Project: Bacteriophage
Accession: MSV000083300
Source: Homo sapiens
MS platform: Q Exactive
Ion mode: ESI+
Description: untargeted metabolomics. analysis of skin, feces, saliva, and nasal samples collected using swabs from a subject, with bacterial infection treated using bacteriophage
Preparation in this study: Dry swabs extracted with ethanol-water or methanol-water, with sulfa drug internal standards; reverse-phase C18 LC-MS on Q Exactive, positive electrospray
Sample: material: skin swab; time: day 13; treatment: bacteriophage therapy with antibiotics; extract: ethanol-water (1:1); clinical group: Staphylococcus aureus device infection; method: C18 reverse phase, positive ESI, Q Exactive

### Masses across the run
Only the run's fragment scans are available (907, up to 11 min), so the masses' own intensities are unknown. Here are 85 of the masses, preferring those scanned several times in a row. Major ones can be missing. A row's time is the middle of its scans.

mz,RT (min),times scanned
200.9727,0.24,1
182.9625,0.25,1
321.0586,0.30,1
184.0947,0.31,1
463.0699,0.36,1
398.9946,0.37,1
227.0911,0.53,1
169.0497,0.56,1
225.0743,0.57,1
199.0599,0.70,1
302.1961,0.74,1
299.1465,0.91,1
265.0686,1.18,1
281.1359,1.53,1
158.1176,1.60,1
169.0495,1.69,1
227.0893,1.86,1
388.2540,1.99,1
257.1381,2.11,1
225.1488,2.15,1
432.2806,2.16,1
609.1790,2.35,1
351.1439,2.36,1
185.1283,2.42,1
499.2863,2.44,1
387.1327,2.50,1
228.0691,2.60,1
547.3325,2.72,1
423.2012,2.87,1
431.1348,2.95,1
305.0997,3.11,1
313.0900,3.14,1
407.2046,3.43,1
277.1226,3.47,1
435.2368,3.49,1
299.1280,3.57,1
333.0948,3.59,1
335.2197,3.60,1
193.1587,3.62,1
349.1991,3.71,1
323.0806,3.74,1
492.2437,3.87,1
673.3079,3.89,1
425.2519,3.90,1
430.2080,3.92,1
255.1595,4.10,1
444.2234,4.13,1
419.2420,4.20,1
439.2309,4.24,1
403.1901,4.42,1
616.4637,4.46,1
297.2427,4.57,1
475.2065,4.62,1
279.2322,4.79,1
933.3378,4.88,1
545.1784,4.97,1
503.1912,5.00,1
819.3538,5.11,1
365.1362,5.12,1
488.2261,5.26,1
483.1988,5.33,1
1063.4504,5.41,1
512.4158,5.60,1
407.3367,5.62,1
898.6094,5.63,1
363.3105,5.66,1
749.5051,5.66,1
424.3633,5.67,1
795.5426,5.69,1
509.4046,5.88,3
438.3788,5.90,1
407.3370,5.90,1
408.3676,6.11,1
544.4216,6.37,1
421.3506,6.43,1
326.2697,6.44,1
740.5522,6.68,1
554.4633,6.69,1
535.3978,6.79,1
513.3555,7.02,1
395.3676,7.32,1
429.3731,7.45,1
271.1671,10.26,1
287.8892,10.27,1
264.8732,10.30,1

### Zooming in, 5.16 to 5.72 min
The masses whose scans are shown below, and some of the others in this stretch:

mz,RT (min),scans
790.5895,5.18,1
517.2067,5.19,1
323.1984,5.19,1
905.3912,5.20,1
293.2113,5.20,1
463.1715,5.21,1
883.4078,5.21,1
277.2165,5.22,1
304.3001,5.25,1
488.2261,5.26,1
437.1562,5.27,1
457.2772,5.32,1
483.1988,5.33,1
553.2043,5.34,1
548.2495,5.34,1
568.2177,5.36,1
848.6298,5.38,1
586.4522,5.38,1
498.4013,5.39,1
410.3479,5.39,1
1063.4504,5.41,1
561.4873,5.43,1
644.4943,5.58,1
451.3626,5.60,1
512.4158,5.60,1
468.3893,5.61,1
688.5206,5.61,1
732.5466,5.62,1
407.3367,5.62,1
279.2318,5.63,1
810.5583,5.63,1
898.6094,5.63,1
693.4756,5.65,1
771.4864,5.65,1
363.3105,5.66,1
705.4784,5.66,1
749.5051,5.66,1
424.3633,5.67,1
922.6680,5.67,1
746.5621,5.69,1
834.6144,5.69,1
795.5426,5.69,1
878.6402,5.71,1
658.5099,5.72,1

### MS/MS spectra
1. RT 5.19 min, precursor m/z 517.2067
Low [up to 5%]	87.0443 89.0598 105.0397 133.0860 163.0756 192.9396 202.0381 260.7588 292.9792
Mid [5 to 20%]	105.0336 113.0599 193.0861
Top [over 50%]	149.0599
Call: Best ion formula, uncertain: C27H33O10+. Confidence 0.90. Likely class: Benzene and substituted derivatives.
Chance of each structure for C27H32O10 [M+H]+:
O=C(CCCC(=O)OCCOCCOC(=O)c1ccccc1)OCCOCCOC(=O)c1ccccc1 (in silico), p=15%
CC(C)(C(=O)OCCOCCOC(=O)c1ccccc1)C(=O)OCCOCCOC(=O)c1ccccc1 (in silico), p=3%
not listed, p=82%
Fragment ions:
193.0861 C11H13O3+
149.0599 C9H9O2+
113.0599 C6H9O2+
105.0336 C7H5O+
89.0598 C4H9O2+

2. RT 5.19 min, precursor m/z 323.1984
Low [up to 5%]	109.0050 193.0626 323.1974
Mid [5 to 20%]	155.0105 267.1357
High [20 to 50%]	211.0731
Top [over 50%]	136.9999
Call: Likely butyl 3-dibutoxyphosphorylpropanoate, CCCCOC(=O)CCP(=O)(OCCCC)OCCCC (C15H31O5P, [M+H]+). Confidence 0.73. Likely class: Organic phosphonic acids and derivatives.
Chance of each structure for C15H31O5P [M+H]+:
butyl 3-dibutoxyphosphorylpropanoate, CCCCOC(=O)CCP(=O)(OCCCC)OCCCC, p=73%
not listed, p=27%
Fragment ions:
323.1974 C15H32O5P+ (precursor)
267.1357 C11H24O5P+
211.0731 C7H16O5P+
193.0626 C7H14O4P+
155.0105 C3H8O5P+
136.9999 C3H6O4P+

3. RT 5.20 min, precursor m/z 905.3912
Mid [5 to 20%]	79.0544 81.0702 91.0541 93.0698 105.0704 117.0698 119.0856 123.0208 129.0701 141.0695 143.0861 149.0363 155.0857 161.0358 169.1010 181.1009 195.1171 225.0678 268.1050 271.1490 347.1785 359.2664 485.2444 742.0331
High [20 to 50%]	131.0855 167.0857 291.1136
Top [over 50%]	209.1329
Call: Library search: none. No formula scored well. By mass alone: 169.1010 C13H13+, 155.0857 C12H11+, 143.0861 C11H11+, 141.0695 C11H9+, 131.0855 C10H11+, 129.0701 C10H9+, 119.0856 C9H11+, 117.0698 C9H9+, 105.0704 C8H9+, 93.0698 C7H9+, 91.0541 C7H7+, 81.0702 C6H9+, 79.0544 C6H7+.

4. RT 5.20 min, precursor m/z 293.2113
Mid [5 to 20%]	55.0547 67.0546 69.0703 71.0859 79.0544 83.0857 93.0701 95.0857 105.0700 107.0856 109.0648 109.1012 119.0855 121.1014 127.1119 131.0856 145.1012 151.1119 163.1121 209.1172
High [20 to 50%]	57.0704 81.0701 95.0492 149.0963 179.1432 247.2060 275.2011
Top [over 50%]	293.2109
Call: Composition C18H29O3+; not identified further. Confidence 1.00.
Fragment ions:
293.2109 C18H29O3+ (precursor)
275.2011 C18H27O2+
247.2060 C17H27O+
209.1172 C12H17O3+
179.1432 C12H19O+
163.1121 C11H15O+
151.1119 C10H15O+
149.0963 C10H13O+
145.1012 C11H13+
131.0856 C10H11+
127.1119 C8H15O+
121.1014 C9H13+
119.0855 C9H11+
109.1012 C8H13+
109.0648 C7H9O+
107.0856 C8H11+
105.0700 C8H9+
95.0857 C7H11+
95.0492 C6H7O+
93.0701 C7H9+
83.0857 C6H11+
81.0701 C6H9+
79.0544 C6H7+
71.0859 C5H11+
69.0703 C5H9+
67.0546 C5H7+
57.0704 C4H9+
55.0547 C4H7+

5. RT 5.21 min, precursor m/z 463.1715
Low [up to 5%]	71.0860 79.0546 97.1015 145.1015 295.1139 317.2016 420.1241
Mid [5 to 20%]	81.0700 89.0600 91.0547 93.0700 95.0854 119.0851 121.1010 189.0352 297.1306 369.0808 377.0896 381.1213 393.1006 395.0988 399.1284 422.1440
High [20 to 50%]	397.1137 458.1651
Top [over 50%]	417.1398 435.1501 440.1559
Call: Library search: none. No formula scored well. By mass alone: 121.1010 C9H13+, 119.0851 C9H11+, 95.0854 C7H11+, 93.0700 C7H9+, 91.0547 C7H7+, 89.0600 C4H9O2+, 81.0700 C6H9+.

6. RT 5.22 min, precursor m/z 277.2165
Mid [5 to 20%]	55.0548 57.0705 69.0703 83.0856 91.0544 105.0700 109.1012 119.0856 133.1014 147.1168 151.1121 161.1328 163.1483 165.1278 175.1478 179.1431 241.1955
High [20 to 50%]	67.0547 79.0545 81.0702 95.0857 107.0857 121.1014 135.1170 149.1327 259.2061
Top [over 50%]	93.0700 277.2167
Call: Composition C18H29O2+; not identified further. Confidence 1.00.
Fragment ions:
277.2167 C18H29O2+ (precursor)
259.2061 C18H27O+
241.1955 C18H25+
179.1431 C12H19O+
175.1478 C13H19+
165.1278 C11H17O+
163.1483 C12H19+
161.1328 C12H17+
151.1121 C10H15O+
149.1327 C11H17+
147.1168 C11H15+
135.1170 C10H15+
133.1014 C10H13+
121.1014 C9H13+
119.0856 C9H11+
109.1012 C8H13+
107.0857 C8H11+
105.0700 C8H9+
95.0857 C7H11+
93.0700 C7H9+
91.0544 C7H7+
83.0856 C6H11+
81.0702 C6H9+
79.0545 C6H7+
69.0703 C5H9+
67.0547 C5H7+
57.0705 C4H9+
55.0548 C4H7+

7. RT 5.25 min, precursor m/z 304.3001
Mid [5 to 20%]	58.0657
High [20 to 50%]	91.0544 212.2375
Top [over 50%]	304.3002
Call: Composition C21H38N+; not identified further. Confidence 1.00.
Fragment ions:
304.3002 C21H38N+ (precursor)
212.2375 C14H30N+
91.0544 C7H7+
58.0657 C3H8N+

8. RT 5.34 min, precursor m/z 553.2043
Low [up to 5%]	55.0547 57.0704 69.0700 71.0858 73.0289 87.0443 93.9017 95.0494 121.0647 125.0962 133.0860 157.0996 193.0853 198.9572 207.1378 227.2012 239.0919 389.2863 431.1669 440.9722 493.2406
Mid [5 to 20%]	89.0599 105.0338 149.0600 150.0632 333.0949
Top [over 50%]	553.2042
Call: Likely formula C28H34O10 ([M+Na]+, ion C28H34NaO10+). This ion alone may not settle the call. Confidence 0.90.
Fragment ions:
553.2042 C28H34NaO10+ (precursor)
431.1669 C21H28NaO8+
333.0949 C15H18NaO7+
239.0919 C12H15O5+
227.2012 C14H27O2+
207.1378 C13H19O2+
193.0853 C11H13O3+
149.0600 C9H9O2+
133.0860 C6H13O3+
125.0962 C8H13O+
121.0647 C8H9O+
105.0338 C7H5O+
95.0494 C6H7O+
89.0599 C4H9O2+
87.0443 C4H7O2+
73.0289 C3H5O2+
71.0858 C5H11+
69.0700 C5H9+
57.0704 C4H9+
55.0547 C4H7+

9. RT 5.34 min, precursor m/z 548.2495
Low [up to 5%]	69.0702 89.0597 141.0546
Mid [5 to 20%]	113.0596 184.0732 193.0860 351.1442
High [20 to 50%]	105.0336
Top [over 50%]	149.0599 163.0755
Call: Appears at about the same time as scan 8, and together they fit one molecule, C28H34O10, as [M+Na]+ there and [M+NH4]+ here. The ion is then C28H38NO10+.
Fragment ions:
351.1442 C18H23O7+
193.0860 C11H13O3+
163.0755 C10H11O2+
149.0599 C9H9O2+
113.0596 C6H9O2+
105.0336 C7H5O+
89.0597 C4H9O2+

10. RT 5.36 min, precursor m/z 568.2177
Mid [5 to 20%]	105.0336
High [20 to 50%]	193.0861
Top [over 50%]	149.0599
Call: Likely formula C30H30O10 ([M+NH4]+, ion C30H34NO10+). Confidence 0.99.
Chance of each structure for C30H30O10 [M+NH4]+:
O=C(OCCOCCOC(=O)c1ccccc1C(=O)OCCOCCOC(=O)c1ccccc1)c1ccccc1 (in silico), p=19%
not listed, p=81%
Fragment ions:
193.0861 C11H13O3+
149.0599 C9H9O2+
105.0336 C7H5O+

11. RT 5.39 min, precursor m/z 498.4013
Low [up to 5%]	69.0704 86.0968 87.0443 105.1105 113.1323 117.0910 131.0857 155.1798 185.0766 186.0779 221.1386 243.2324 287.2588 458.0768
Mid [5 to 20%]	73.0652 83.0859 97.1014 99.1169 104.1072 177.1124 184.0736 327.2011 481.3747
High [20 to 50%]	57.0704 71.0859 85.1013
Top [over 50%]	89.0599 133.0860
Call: Likely formula C25H52O8 ([M+NH4]+, ion C25H56NO8+). Confidence 0.97. Likely class: Organooxygen compounds.
Chance of each structure for C25H52O8 [M+NH4]+:
CCCCCCCCCCCOCCOCCOCCOCCOCCOCCOCCO, p=47%
not listed, p=53%
Fragment ions:
481.3747 C25H53O8+
327.2011 C14H31O8+
177.1124 C8H17O4+
155.1798 C11H23+
133.0860 C6H13O3+
117.0910 C6H13O2+
99.1169 C7H15+
97.1014 C7H13+
89.0599 C4H9O2+
87.0443 C4H7O2+
85.1013 C6H13+
83.0859 C6H11+
73.0652 C4H9O+
71.0859 C5H11+
57.0704 C4H9+

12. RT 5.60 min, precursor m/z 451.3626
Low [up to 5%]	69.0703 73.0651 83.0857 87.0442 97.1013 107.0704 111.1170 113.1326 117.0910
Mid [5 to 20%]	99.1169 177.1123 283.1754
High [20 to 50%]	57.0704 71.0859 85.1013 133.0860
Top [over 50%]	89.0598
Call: Composition C24H51O7+; not identified further. Confidence 1.00.
Fragment ions:
283.1754 C12H27O7+
111.1170 C8H15+
99.1169 C7H15+
97.1013 C7H13+
85.1013 C6H13+
71.0859 C5H11+
69.0703 C5H9+
57.0704 C4H9+

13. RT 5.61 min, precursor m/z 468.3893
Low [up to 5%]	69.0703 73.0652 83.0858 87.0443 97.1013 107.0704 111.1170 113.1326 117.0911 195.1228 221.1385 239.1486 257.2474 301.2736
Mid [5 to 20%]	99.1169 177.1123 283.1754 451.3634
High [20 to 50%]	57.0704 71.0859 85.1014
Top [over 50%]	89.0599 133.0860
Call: [M+NH4]+ of C24H50O7; a weak lead is Hexaethylene glycol monododecyl ether, CCCCCCCCCCCCOCCOCCOCCOCCOCCOCCO or something close to it. Confidence 0.57. Likely class: Organooxygen compounds.
Fragment ions:
451.3634 C24H51O7+
283.1754 C12H27O7+
111.1170 C8H15+
99.1169 C7H15+
97.1013 C7H13+
85.1014 C6H13+
71.0859 C5H11+
57.0704 C4H9+

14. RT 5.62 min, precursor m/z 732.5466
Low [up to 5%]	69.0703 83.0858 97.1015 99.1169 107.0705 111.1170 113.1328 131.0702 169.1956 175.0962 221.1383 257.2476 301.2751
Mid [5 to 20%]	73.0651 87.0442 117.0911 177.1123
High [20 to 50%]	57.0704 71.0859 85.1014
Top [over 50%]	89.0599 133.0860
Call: Likely formula C36H74O13 ([M+NH4]+, ion C36H78NO13+). Confidence 0.91. Likely class: Organooxygen compounds.
Chance of each structure for C36H74O13 [M+NH4]+:
CCCCCCCCCCCCOCCOCCOCCOCCOCCOCCOCCOCCOCCOCCOCCOCCO, p=46%
not listed, p=54%
Fragment ions:
177.1123 C8H17O4+
133.0860 C6H13O3+
117.0911 C6H13O2+
99.1169 C7H15+
89.0599 C4H9O2+
87.0442 C4H7O2+
85.1014 C6H13+
73.0651 C4H9O+
71.0859 C5H11+
57.0704 C4H9+

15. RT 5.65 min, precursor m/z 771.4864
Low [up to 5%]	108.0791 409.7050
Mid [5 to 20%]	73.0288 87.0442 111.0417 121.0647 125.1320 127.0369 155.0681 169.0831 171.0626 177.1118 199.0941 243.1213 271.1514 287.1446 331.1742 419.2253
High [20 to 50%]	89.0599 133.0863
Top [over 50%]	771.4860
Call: Likely formula C39H72O13 ([M+Na]+, ion C39H72NaO13+). Confidence 0.93.
Chance of each structure for C39H72O13 [M+Na]+:
CCCCCCC(C)(C)c1ccc(OCCOCCOCCOCCOCCOCCOCCOCCOCCOCCOCCOCCO)cc1, p=13%
CCCCCCCCCc1ccc(OCCOCCOCCOCCOCCOCCOCCOCCOCCOCCOCCOCCO)cc1, p=11%
not listed, p=76%
Fragment ions:
771.4860 C39H72NaO13+ (precursor)
419.2253 C18H36NaO9+
331.1742 C14H28NaO7+
287.1446 C21H19O+
271.1514 C12H24NaO5+
243.1213 C10H20NaO5+
199.0941 C8H16NaO4+
177.1118 C8H17O4+
171.0626 C6H12NaO4+
169.0831 C7H14NaO3+
155.0681 C6H12NaO3+
133.0863 C6H13O3+
127.0369 C4H8NaO3+
125.1320 C9H17+
121.0647 C8H9O+
111.0417 C4H8NaO2+
89.0599 C4H9O2+
87.0442 C4H7O2+
73.0288 C3H5O2+

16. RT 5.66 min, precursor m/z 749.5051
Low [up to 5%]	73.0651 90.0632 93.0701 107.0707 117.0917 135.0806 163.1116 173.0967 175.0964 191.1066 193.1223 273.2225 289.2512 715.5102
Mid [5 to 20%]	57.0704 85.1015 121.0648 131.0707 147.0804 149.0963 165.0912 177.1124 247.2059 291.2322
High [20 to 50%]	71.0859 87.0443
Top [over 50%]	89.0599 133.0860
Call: Appears at about the same time as scan 15, and together they fit one molecule, C39H72O13, as [M+Na]+ there and [M+H]+ here. [M+H]+ of C39H72O13; a weak lead is CCCCCCCCCc1ccc(OCCOCCOCCOCCOCCOCCOCCOCCOCCOCCOCCOCCO)cc1 or something close to it. Confidence 0.52.
Chance of each structure for C39H72O13 [M+H]+:
CCCCCCCCCc1ccc(OCCOCCOCCOCCOCCOCCOCCOCCOCCOCCOCCOCCO)cc1, p=38%
not listed, p=62%
Fragment ions:
291.2322 C19H31O2+
247.2059 C17H27O+
177.1124 C8H17O4+
175.0964 C8H15O4+
165.0912 C10H13O2+
149.0963 C10H13O+
147.0804 C10H11O+
135.0806 C9H11O+
133.0860 C6H13O3+
131.0707 C6H11O3+
121.0648 C8H9O+
89.0599 C4H9O2+
87.0443 C4H7O2+
85.1015 C6H13+
71.0859 C5H11+
57.0704 C4H9+

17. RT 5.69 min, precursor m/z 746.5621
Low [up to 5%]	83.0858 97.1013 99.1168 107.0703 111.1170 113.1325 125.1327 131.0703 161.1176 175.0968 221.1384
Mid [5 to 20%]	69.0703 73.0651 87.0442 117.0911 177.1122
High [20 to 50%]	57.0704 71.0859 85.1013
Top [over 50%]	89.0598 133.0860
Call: Likely formula C37H76O13 ([M+NH4]+, ion C37H80NO13+). Confidence 0.98.
Fragment ions:
177.1122 C8H17O4+
133.0860 C6H13O3+
117.0911 C6H13O2+
99.1168 C7H15+
89.0598 C4H9O2+
87.0442 C4H7O2+
85.1013 C6H13+
73.0651 C4H9O+
71.0859 C5H11+
69.0703 C5H9+
57.0704 C4H9+

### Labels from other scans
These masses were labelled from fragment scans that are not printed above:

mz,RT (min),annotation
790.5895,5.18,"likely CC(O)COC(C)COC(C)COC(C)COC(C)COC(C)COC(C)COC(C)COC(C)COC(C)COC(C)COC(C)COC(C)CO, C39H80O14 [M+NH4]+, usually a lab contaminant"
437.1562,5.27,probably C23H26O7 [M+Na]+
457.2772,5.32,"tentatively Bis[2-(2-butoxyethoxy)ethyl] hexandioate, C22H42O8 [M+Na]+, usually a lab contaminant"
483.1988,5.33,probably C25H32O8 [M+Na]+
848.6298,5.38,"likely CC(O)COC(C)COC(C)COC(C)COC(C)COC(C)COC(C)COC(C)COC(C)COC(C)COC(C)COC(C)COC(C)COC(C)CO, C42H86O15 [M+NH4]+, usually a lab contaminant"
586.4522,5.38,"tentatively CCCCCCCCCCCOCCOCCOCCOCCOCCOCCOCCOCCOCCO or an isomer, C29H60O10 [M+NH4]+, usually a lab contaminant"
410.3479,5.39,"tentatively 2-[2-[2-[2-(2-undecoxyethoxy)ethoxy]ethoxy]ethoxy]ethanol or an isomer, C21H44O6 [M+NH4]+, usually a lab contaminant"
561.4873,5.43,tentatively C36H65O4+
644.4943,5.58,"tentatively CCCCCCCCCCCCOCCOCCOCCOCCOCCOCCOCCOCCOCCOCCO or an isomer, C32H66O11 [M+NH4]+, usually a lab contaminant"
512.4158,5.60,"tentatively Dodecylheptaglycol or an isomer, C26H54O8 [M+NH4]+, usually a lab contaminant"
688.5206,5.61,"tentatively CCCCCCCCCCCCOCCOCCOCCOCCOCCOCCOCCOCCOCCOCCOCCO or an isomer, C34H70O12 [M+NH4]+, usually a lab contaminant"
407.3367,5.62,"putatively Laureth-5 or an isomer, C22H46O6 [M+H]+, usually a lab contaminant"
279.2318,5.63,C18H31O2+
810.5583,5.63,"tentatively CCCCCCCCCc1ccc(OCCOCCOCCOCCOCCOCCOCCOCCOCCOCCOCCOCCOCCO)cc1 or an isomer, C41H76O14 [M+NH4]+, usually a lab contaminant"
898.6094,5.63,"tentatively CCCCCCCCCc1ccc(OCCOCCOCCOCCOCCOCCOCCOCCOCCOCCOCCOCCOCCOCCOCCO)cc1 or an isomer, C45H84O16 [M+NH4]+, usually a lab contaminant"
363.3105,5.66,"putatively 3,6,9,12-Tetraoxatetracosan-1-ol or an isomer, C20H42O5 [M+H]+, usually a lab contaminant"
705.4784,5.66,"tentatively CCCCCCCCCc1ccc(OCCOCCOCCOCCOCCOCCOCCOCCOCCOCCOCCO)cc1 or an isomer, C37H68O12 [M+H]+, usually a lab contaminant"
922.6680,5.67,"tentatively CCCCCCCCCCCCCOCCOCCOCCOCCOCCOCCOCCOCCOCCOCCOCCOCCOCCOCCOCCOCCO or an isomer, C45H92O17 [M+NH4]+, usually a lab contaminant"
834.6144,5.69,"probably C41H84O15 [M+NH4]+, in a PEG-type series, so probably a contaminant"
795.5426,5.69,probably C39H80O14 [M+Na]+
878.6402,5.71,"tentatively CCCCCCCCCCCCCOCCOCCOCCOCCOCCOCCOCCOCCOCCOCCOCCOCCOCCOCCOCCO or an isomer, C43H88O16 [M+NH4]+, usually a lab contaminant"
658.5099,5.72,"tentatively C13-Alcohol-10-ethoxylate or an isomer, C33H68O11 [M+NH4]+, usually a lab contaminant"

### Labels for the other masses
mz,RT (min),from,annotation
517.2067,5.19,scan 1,tentatively C27H33O10+
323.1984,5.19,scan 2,"likely butyl 3-dibutoxyphosphorylpropanoate, C15H31O5P [M+H]+, usually a lab contaminant"
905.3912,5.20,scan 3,no label
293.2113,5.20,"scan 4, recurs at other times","C18H29O3+ (perhaps background, or a peak's tail)"
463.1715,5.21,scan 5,no label
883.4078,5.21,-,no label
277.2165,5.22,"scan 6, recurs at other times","C18H29O2+ (perhaps background, or a peak's tail)"
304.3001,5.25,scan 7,C21H38N+
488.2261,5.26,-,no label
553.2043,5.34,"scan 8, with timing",probably [M+Na]+ of the molecule that gives 548.2495 (C28H34O10)
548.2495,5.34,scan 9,probably C28H34O10 [M+NH4]+
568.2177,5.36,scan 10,probably C30H30O10 [M+NH4]+
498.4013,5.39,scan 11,probably C25H52O8 [M+NH4]+
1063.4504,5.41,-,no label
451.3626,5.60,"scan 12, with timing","probably [M+H]+ of the molecule that gives 468.3893 (tentatively Hexaethylene glycol monododecyl ether or an isomer), usually a lab contaminant"
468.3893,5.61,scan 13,"tentatively Hexaethylene glycol monododecyl ether or an isomer, C24H50O7 [M+NH4]+, usually a lab contaminant"
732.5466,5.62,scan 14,"probably C36H74O13 [M+NH4]+, in a PEG-type series, so probably a contaminant"
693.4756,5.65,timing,"probably [M+Na]+ of the molecule that gives 688.5206 (C34H70O12), usually a lab contaminant"
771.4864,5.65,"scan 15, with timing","probably [M+Na]+ of the molecule that gives 749.5051 (C39H72O13), usually a lab contaminant"
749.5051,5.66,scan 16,"tentatively CCCCCCCCCc1ccc(OCCOCCOCCOCCOCCOCCOCCOCCOCCOCCOCCOCCO)cc1 or an isomer, C39H72O13 [M+H]+, usually a lab contaminant"
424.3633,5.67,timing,"probably [M+NH4]+ of the molecule that gives 407.3367 (putatively Laureth-5 or an isomer), usually a lab contaminant"
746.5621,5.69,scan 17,"probably C37H76O13 [M+NH4]+, in a PEG-type series, so probably a contaminant"

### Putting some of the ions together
- At 5.34 min, 2 masses probably come from one molecule, C28H34O10: 548.2495 [M+NH4]+ and 553.2043 [M+Na]+.
- At 5.61 min, 2 masses probably come from one molecule, tentatively Hexaethylene glycol monododecyl ether or an isomer (C24H50O7), usually a lab contaminant: 468.3893 [M+NH4]+ and 451.3626 [M+H]+.
- At 5.61 min, 2 masses probably come from one molecule, tentatively CCCCCCCCCCCCOCCOCCOCCOCCOCCOCCOCCOCCOCCOCCOCCO or an isomer (C34H70O12), usually a lab contaminant: 688.5206 [M+NH4]+ and 693.4756 [M+Na]+.
- At 5.62 min, 2 masses probably come from one molecule, putatively Laureth-5 or an isomer (C22H46O6), usually a lab contaminant: 407.3367 [M+H]+ and 424.3633 [M+NH4]+.
- At 5.66 min, 2 masses probably come from one molecule, tentatively CCCCCCCCCc1ccc(OCCOCCOCCOCCOCCOCCOCCOCCOCCOCCOCCOCCO)cc1 or an isomer (C39H72O13), usually a lab contaminant: 749.5051 [M+H]+ and 771.4864 [M+Na]+.